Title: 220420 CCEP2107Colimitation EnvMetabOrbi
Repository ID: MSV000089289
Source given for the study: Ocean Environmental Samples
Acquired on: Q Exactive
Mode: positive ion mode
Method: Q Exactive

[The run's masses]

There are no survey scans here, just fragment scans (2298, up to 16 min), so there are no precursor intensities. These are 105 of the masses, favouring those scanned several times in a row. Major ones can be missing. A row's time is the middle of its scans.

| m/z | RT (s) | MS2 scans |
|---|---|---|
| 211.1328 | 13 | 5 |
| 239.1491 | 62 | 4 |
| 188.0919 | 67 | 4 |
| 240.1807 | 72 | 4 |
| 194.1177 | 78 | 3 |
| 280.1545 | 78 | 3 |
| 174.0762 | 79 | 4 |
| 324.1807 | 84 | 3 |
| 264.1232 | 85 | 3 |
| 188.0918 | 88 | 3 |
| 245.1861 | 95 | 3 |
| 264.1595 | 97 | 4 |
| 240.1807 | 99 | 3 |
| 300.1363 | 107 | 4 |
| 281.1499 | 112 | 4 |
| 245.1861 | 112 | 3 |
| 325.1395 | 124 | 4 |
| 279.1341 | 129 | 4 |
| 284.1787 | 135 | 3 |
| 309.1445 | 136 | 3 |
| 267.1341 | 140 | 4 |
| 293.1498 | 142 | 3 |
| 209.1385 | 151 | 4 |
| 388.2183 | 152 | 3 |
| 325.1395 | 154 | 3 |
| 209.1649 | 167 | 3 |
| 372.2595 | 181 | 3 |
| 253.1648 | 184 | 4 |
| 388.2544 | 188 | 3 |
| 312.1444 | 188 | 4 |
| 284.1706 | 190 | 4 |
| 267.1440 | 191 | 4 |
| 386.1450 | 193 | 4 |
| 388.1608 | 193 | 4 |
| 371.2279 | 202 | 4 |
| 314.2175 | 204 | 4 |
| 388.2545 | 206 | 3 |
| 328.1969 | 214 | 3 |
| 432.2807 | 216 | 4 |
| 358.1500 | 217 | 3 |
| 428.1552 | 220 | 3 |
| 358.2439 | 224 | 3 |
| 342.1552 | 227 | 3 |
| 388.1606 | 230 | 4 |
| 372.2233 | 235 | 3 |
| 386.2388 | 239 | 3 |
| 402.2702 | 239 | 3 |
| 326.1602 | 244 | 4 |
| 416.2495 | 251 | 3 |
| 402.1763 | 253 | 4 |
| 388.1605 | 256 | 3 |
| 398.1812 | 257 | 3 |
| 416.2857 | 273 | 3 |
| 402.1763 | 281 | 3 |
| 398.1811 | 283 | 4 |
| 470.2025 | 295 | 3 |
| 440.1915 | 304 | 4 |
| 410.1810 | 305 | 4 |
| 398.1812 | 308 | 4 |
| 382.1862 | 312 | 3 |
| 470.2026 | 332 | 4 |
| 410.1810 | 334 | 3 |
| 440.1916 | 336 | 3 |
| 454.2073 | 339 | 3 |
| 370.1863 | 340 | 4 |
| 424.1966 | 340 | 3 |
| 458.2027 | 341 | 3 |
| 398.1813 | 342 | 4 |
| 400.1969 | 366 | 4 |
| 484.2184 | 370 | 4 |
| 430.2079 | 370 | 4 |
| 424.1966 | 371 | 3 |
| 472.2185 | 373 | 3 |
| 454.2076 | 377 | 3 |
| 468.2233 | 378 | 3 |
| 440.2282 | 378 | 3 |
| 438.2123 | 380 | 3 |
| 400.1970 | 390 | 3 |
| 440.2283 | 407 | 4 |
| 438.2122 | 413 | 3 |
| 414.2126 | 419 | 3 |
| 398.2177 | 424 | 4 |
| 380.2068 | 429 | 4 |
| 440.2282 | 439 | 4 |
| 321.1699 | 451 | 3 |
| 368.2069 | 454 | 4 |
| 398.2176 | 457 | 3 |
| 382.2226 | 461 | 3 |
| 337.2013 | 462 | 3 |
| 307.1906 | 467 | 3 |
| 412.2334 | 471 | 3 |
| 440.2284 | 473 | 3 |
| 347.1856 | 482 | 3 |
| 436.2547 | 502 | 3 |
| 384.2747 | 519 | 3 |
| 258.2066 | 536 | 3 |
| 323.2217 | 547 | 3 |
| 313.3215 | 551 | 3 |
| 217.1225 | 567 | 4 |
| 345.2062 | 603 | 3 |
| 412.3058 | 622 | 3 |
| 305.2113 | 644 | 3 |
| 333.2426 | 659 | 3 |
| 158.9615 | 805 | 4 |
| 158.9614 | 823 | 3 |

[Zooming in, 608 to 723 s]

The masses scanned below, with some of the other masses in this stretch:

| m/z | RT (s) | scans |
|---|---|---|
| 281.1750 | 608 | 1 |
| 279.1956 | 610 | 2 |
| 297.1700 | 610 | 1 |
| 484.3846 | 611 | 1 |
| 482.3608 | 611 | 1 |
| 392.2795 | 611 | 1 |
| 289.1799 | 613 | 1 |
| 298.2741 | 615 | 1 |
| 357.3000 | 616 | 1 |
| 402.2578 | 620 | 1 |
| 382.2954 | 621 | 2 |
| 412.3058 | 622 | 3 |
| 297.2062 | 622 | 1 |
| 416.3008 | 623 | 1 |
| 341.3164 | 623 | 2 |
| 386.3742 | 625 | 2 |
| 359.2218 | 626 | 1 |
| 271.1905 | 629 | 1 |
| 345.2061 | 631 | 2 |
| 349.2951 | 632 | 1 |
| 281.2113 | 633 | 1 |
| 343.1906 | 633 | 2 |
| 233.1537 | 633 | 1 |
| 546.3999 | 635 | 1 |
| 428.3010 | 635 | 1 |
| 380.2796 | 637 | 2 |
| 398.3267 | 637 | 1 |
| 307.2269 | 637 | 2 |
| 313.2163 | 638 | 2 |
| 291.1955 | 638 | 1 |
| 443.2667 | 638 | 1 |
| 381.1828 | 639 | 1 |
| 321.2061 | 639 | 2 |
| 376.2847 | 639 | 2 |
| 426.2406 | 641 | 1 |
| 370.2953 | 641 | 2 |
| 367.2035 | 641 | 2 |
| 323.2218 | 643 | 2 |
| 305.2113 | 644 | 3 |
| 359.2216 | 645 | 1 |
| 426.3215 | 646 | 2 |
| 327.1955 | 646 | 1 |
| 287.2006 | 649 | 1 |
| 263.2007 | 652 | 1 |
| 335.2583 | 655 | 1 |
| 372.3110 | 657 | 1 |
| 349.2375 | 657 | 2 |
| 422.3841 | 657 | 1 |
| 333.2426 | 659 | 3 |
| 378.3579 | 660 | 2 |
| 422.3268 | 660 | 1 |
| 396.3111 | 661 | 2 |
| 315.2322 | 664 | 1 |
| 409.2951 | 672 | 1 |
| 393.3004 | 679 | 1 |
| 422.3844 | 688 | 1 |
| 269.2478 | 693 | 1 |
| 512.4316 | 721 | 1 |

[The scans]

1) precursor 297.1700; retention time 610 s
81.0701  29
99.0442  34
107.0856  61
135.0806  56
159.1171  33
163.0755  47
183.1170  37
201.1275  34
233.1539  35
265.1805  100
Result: Composition C16H25O5+; not identified further. Confidence 0.99.
Peak assignments: 81.0701 C6H9+; 99.0442 C5H7O2+; 107.0856 C8H11+; 135.0806 C9H11O+; 159.1171 C12H15+; 163.0755 C10H11O2+; 183.1170 C14H15+; 201.1275 C14H17O+; 233.1539 C15H21O2+ loss of CH2O2 + H2O

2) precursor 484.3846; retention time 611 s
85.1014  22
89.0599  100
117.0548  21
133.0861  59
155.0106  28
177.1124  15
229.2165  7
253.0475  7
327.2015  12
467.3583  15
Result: Ion C24H54NO8+, likely [M+NH4]+ of C24H50O8; structure open. Confidence 0.97. Likely class: Organooxygen compounds.
Peak assignments: 85.1014 C6H13+; 89.0599 C4H9O2+; 117.0548 C5H9O3+; 133.0861 C6H13O3+; 177.1124 C8H17O4+; 229.2165 C14H29O2+; 327.2015 C14H31O8+; 467.3583 C24H51O8+ loss of NH3
Candidates for C24H50O8 [M+NH4]+, with the chance of each: CCCCCCCCCCOCCOCCOCCOCCOCCOCCOCCO 50%; not listed 50%

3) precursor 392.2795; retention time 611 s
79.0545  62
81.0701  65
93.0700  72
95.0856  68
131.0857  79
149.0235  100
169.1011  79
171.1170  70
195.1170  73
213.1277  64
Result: Composition C23H38NO4+; not identified further. Confidence 0.97.
Peak assignments: 79.0545 C6H7+; 81.0701 C6H9+; 93.0700 C7H9+; 95.0856 C7H11+; 131.0857 C10H11+; 149.0235 C8H5O3+; 169.1011 C13H13+; 171.1170 C13H15+; 195.1170 C15H15+; 213.1277 C15H17O+

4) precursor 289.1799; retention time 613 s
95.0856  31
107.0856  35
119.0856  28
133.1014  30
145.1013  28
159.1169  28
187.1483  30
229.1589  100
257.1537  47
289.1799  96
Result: Composition C18H25O3+; not identified further. Confidence 1.00.
Peak assignments: 95.0856 C7H11+; 107.0856 C8H11+; 119.0856 C9H11+; 133.1014 C10H13+; 145.1013 C11H13+; 159.1169 C12H15+; 187.1483 C14H19+; 229.1589 C16H21O+ loss of C2H4O2; 257.1537 C17H21O2+ loss of CH4O; 289.1799 C18H25O3+ (precursor)

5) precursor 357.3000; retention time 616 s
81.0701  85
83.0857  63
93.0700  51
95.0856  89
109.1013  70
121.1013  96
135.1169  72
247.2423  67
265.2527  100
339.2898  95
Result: Tentative: MG 18:1 (C21H40O4, [M+H]+). The chain is known only by its carbons and double bonds. (monoacylglycerol).
Peak assignments: 81.0701 C6H9+; 83.0857 C6H11+; 93.0700 C7H9+; 95.0856 C7H11+; 109.1013 C8H13+; 121.1013 C9H13+; 135.1169 C10H15+; 247.2423 C18H31+; 265.2527 C18H33O+ loss of C3H8O3; 339.2898 C21H39O3+ loss of H2O

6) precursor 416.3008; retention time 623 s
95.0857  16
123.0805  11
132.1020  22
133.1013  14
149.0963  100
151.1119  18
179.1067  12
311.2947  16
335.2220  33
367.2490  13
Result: Composition C22H42NO6+; not identified further. Confidence 0.99.
Peak assignments: 95.0857 C7H11+; 123.0805 C8H11O+; 133.1013 C10H13+; 149.0963 C10H13O+; 151.1119 C10H15O+; 179.1067 C11H15O2+; 311.2947 C20H39O2+; 335.2220 C20H31O4+; 367.2490 C21H35O5+

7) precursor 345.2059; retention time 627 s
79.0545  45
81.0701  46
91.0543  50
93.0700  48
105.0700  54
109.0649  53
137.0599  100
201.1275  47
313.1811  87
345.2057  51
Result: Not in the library, but it fragments like Gestoden (C#CC1(O)C=CC2C3CC=C4CC(=O)CCC4C3CCC21CC) offset by +34.0055 = +H2O2. Likely C21H28O4, observed as [M+H]+. Treat the relationship as a lead only.
Peak assignments: 79.0545 C6H7+; 81.0701 C6H9+; 91.0543 C7H7+; 93.0700 C7H9+; 105.0700 C8H9+; 109.0649 C7H9O+; 201.1275 C14H17O+; 345.2057 C21H29O4+ (precursor)

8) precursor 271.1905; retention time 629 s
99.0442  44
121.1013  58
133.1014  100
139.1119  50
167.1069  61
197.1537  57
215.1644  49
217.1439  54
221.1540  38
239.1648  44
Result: Composition C15H27O4+; not identified further. Confidence 0.98.
Peak assignments: 99.0442 C5H7O2+; 121.1013 C9H13+; 133.1014 C10H13+; 139.1119 C9H15O+; 167.1069 C10H15O2+; 197.1537 C12H21O2+ loss of C3H6O2; 215.1644 C12H23O3+ loss of C3H4O; 217.1439 C11H21O4+ loss of C4H6; 221.1540 C14H21O2+; 239.1648 C14H23O3+ loss of CH4O

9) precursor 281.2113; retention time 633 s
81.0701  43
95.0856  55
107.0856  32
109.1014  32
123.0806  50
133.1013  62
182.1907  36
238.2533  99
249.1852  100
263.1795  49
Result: Composition C17H29O3+; not identified further. Confidence 0.97.
Peak assignments: 81.0701 C6H9+; 95.0856 C7H11+; 107.0856 C8H11+; 109.1014 C8H13+; 123.0806 C8H11O+; 133.1013 C10H13+; 249.1852 C16H25O2+ loss of CH4O

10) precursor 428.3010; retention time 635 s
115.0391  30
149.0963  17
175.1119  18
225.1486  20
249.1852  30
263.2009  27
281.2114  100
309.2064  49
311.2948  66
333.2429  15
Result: Composition C23H42NO6+; not identified further. Confidence 0.91.
Peak assignments: 115.0391 C5H7O3+; 149.0963 C10H13O+; 175.1119 C12H15O+; 225.1486 C13H21O3+; 249.1852 C16H25O2+; 263.2009 C17H27O2+; 281.2114 C17H29O3+; 309.2064 C18H29O4+; 311.2948 C20H39O2+; 333.2429 C21H33O3+

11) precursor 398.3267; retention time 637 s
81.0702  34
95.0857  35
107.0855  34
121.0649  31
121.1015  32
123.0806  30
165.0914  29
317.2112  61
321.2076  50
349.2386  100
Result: Ion C23H44NO4+, likely [M+NH4]+ of C23H40O4; structure open. Confidence 0.77.
Peak assignments: 81.0702 C6H9+; 95.0857 C7H11+; 107.0855 C8H11+; 121.0649 C8H9O+; 121.1015 C9H13+; 123.0806 C8H11O+; 165.0914 C10H13O2+

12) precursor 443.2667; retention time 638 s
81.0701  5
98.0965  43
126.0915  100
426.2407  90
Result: Best ion formula, uncertain: C23H40NO5S+. What was isolated is the M+1 isotope of that ion. Confidence 0.61.

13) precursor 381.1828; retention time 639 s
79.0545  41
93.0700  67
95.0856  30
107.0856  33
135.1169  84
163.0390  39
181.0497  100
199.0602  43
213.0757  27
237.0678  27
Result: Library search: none. Formula candidates: C20H30O5P+ 0.29. Low-mass fragments fit 135.1169 C10H15+, 107.0856 C8H11+, 95.0856 C7H11+, 93.0700 C7H9+, 79.0545 C6H7+.

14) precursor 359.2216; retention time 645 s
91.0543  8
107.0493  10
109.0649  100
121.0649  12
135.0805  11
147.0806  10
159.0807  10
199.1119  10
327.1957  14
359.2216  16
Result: Composition C22H31O4+; not identified further. Confidence 1.00.
Peak assignments: 91.0543 C7H7+; 107.0493 C7H7O+; 109.0649 C7H9O+; 121.0649 C8H9O+; 135.0805 C9H11O+; 147.0806 C10H11O+; 159.0807 C11H11O+; 199.1119 C14H15O+; 327.1957 C21H27O3+ loss of CH4O; 359.2216 C22H31O4+ (precursor)

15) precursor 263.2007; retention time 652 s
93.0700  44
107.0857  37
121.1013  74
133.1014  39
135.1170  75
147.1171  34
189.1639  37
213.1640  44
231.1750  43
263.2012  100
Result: Composition C17H27O2+; not identified further. Confidence 1.00.
Peak assignments: 93.0700 C7H9+; 107.0857 C8H11+; 121.1013 C9H13+; 133.1014 C10H13+; 135.1170 C10H15+; 147.1171 C11H15+; 189.1639 C14H21+ loss of C3H6O2; 213.1640 C16H21+; 231.1750 C16H23O+ loss of CH4O; 263.2012 C17H27O2+ (precursor)

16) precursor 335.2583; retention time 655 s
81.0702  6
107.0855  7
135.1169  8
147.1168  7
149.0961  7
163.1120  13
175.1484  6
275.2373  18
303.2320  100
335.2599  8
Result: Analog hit: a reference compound | CC1=C(CCC(C)CC(=O)O)C2(C)CCCC(C)(C)C2C(=O)C1 | [M+H]+ | delta +14.0157 | +CH2. That gives C21H34O3 ([M+H]+). The formula is firmer than the structure.
Peak assignments: 81.0702 C6H9+; 107.0855 C8H11+; 135.1169 C10H15+; 147.1168 C11H15+; 149.0961 C10H13O+; 163.1120 C11H15O+; 175.1484 C13H19+; 275.2373 C19H31O+ loss of C2H4O2; 303.2320 C20H31O2+ loss of CH4O; 335.2599 C21H35O3+ (precursor)

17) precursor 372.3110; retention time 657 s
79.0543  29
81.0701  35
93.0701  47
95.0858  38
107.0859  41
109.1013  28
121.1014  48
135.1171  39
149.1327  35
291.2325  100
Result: Composition C21H42NO4+; not identified further. Confidence 0.99. Likely class: Fatty Acyls.
Peak assignments: 79.0543 C6H7+; 81.0701 C6H9+; 93.0701 C7H9+; 95.0858 C7H11+; 107.0859 C8H11+; 109.1013 C8H13+; 121.1014 C9H13+; 135.1171 C10H15+; 149.1327 C11H17+; 291.2325 C19H31O2+

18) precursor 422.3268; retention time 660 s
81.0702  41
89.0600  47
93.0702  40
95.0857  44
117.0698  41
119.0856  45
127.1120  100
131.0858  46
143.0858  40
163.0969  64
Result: Ion C25H44NO4+, likely [M+NH4]+ of C25H40O4; structure open. Confidence 0.91.
Peak assignments: 81.0702 C6H9+; 93.0702 C7H9+; 95.0857 C7H11+; 117.0698 C9H9+; 119.0856 C9H11+; 127.1120 C8H15O+; 131.0858 C10H11+; 143.0858 C11H11+; 163.0969 C7H15O4+

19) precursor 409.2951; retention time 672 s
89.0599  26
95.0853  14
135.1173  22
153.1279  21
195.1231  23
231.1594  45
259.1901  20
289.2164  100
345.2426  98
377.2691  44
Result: Ion C24H41O5+, likely [M+H]+ of C24H40O5; structure open. Confidence 0.86.
Peak assignments: 95.0853 C7H11+; 135.1173 C10H15+; 153.1279 C10H17O+; 195.1231 C8H19O5+; 231.1594 C12H23O4+; 259.1901 C14H27O4+; 289.2164 C19H29O2+; 345.2426 C22H33O3+; 377.2691 C23H37O4+ loss of CH4O

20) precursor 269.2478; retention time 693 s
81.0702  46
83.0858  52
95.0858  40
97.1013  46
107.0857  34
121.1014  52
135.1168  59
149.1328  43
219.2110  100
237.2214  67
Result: Composition C17H33O2+; not identified further. Confidence 1.00. Likely class: Fatty Acyls.
Peak assignments: 81.0702 C6H9+; 83.0858 C6H11+; 95.0858 C7H11+; 97.1013 C7H13+; 107.0857 C8H11+; 121.1014 C9H13+; 135.1168 C10H15+; 219.2110 C16H27+; 237.2214 C16H29O+ loss of CH4O
Candidates for C17H34O3 [M+H-H2O]+, with the chance of each: methyl 7-hydroxyhexadecanoate, CCCCCCCCCC(O)CCCCCC(=O)OC 7%; methyl 10-hydroxyhexadecanoate, CCCCCCC(O)CCCCCCCCC(=O)OC 7%; methyl 8-hydroxyhexadecanoate, CCCCCCCCC(O)CCCCCCC(=O)OC 6%; methyl 6-hydroxyhexadecanoate, CCCCCCCCCCC(O)CCCCC(=O)OC 5%; methyl 9-hydroxyhexadecanoate, CCCCCCCC(O)CCCCCCCC(=O)OC 3%; not listed 72%

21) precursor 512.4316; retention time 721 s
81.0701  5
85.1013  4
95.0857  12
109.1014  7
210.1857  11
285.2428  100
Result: Best ion formula, uncertain: C30H58NO5+. Confidence 0.81. Likely class: Glycerolipids.
Peak assignments: 81.0701 C6H9+; 85.1013 C6H13+; 95.0857 C7H11+; 109.1014 C8H13+; 210.1857 C13H24NO+; 285.2428 C17H33O3+

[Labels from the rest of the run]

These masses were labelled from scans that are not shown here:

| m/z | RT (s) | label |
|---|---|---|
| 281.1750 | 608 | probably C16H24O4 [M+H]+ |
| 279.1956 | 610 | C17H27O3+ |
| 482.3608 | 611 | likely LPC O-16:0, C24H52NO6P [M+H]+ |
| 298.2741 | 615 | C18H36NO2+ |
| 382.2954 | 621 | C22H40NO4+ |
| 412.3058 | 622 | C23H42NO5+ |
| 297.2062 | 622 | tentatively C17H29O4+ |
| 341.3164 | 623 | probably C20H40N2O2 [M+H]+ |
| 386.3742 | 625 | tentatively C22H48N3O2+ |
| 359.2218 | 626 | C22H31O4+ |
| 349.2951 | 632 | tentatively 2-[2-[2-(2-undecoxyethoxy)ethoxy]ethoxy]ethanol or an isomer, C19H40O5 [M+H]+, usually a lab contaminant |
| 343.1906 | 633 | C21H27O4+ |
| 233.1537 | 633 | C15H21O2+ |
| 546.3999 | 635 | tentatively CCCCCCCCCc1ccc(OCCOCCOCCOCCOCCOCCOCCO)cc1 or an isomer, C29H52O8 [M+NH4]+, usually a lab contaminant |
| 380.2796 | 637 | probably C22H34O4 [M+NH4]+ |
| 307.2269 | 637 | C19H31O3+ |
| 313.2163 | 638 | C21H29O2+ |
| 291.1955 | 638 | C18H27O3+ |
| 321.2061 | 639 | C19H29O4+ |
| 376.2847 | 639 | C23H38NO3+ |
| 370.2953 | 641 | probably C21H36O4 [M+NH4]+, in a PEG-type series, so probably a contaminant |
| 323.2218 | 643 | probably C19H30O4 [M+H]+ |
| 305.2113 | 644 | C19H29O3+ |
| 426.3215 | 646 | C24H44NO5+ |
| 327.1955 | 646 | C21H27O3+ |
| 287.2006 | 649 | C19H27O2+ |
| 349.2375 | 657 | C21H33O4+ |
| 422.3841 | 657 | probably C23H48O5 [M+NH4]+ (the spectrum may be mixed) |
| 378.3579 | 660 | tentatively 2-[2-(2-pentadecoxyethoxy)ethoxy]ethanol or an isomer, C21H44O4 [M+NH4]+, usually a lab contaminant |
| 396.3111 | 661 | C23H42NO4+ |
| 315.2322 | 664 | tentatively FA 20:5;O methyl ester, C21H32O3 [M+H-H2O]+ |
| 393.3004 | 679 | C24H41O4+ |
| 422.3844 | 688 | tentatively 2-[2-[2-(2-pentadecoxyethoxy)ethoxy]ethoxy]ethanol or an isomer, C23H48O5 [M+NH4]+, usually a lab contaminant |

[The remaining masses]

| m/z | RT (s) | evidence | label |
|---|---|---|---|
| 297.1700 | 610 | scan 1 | C16H25O5+ |
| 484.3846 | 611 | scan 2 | probably C24H50O8 [M+NH4]+ |
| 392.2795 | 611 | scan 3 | C23H38NO4+ |
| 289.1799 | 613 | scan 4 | C18H25O3+ |
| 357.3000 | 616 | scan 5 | tentatively MG 18:1 or an isomer, C21H40O4 [M+H]+ |
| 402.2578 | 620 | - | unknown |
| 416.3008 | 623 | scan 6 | C22H42NO6+ |
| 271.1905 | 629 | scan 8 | C15H27O4+ |
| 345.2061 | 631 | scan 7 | probably C21H28O4 [M+H]+ |
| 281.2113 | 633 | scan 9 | C17H29O3+ |
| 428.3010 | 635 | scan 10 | C23H42NO6+ |
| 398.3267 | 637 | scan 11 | probably C23H40O4 [M+NH4]+ |
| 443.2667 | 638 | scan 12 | perhaps an isotope peak of C23H40NO5S+ |
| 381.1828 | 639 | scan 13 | unknown |
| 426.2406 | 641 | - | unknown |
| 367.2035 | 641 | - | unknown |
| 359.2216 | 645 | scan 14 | C22H31O4+ |
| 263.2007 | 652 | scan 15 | C17H27O2+ |
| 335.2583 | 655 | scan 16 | probably C21H34O3 [M+H]+ |
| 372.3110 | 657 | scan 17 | C21H42NO4+ |
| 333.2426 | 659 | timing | probably [M+H]+ of the molecule that gives 315.2322 (tentatively FA 20:5;O methyl ester) |
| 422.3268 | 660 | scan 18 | probably C25H40O4 [M+NH4]+ |
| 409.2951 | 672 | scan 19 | probably C24H40O5 [M+H]+ |
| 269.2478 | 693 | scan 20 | C17H33O2+ |
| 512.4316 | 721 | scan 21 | tentatively C30H58NO5+ |

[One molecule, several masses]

- At 664 s, 2 masses probably come from one molecule, tentatively FA 20:5;O methyl ester (C21H32O3): 315.2322 [M+H-H2O]+ and 333.2426 [M+H]+.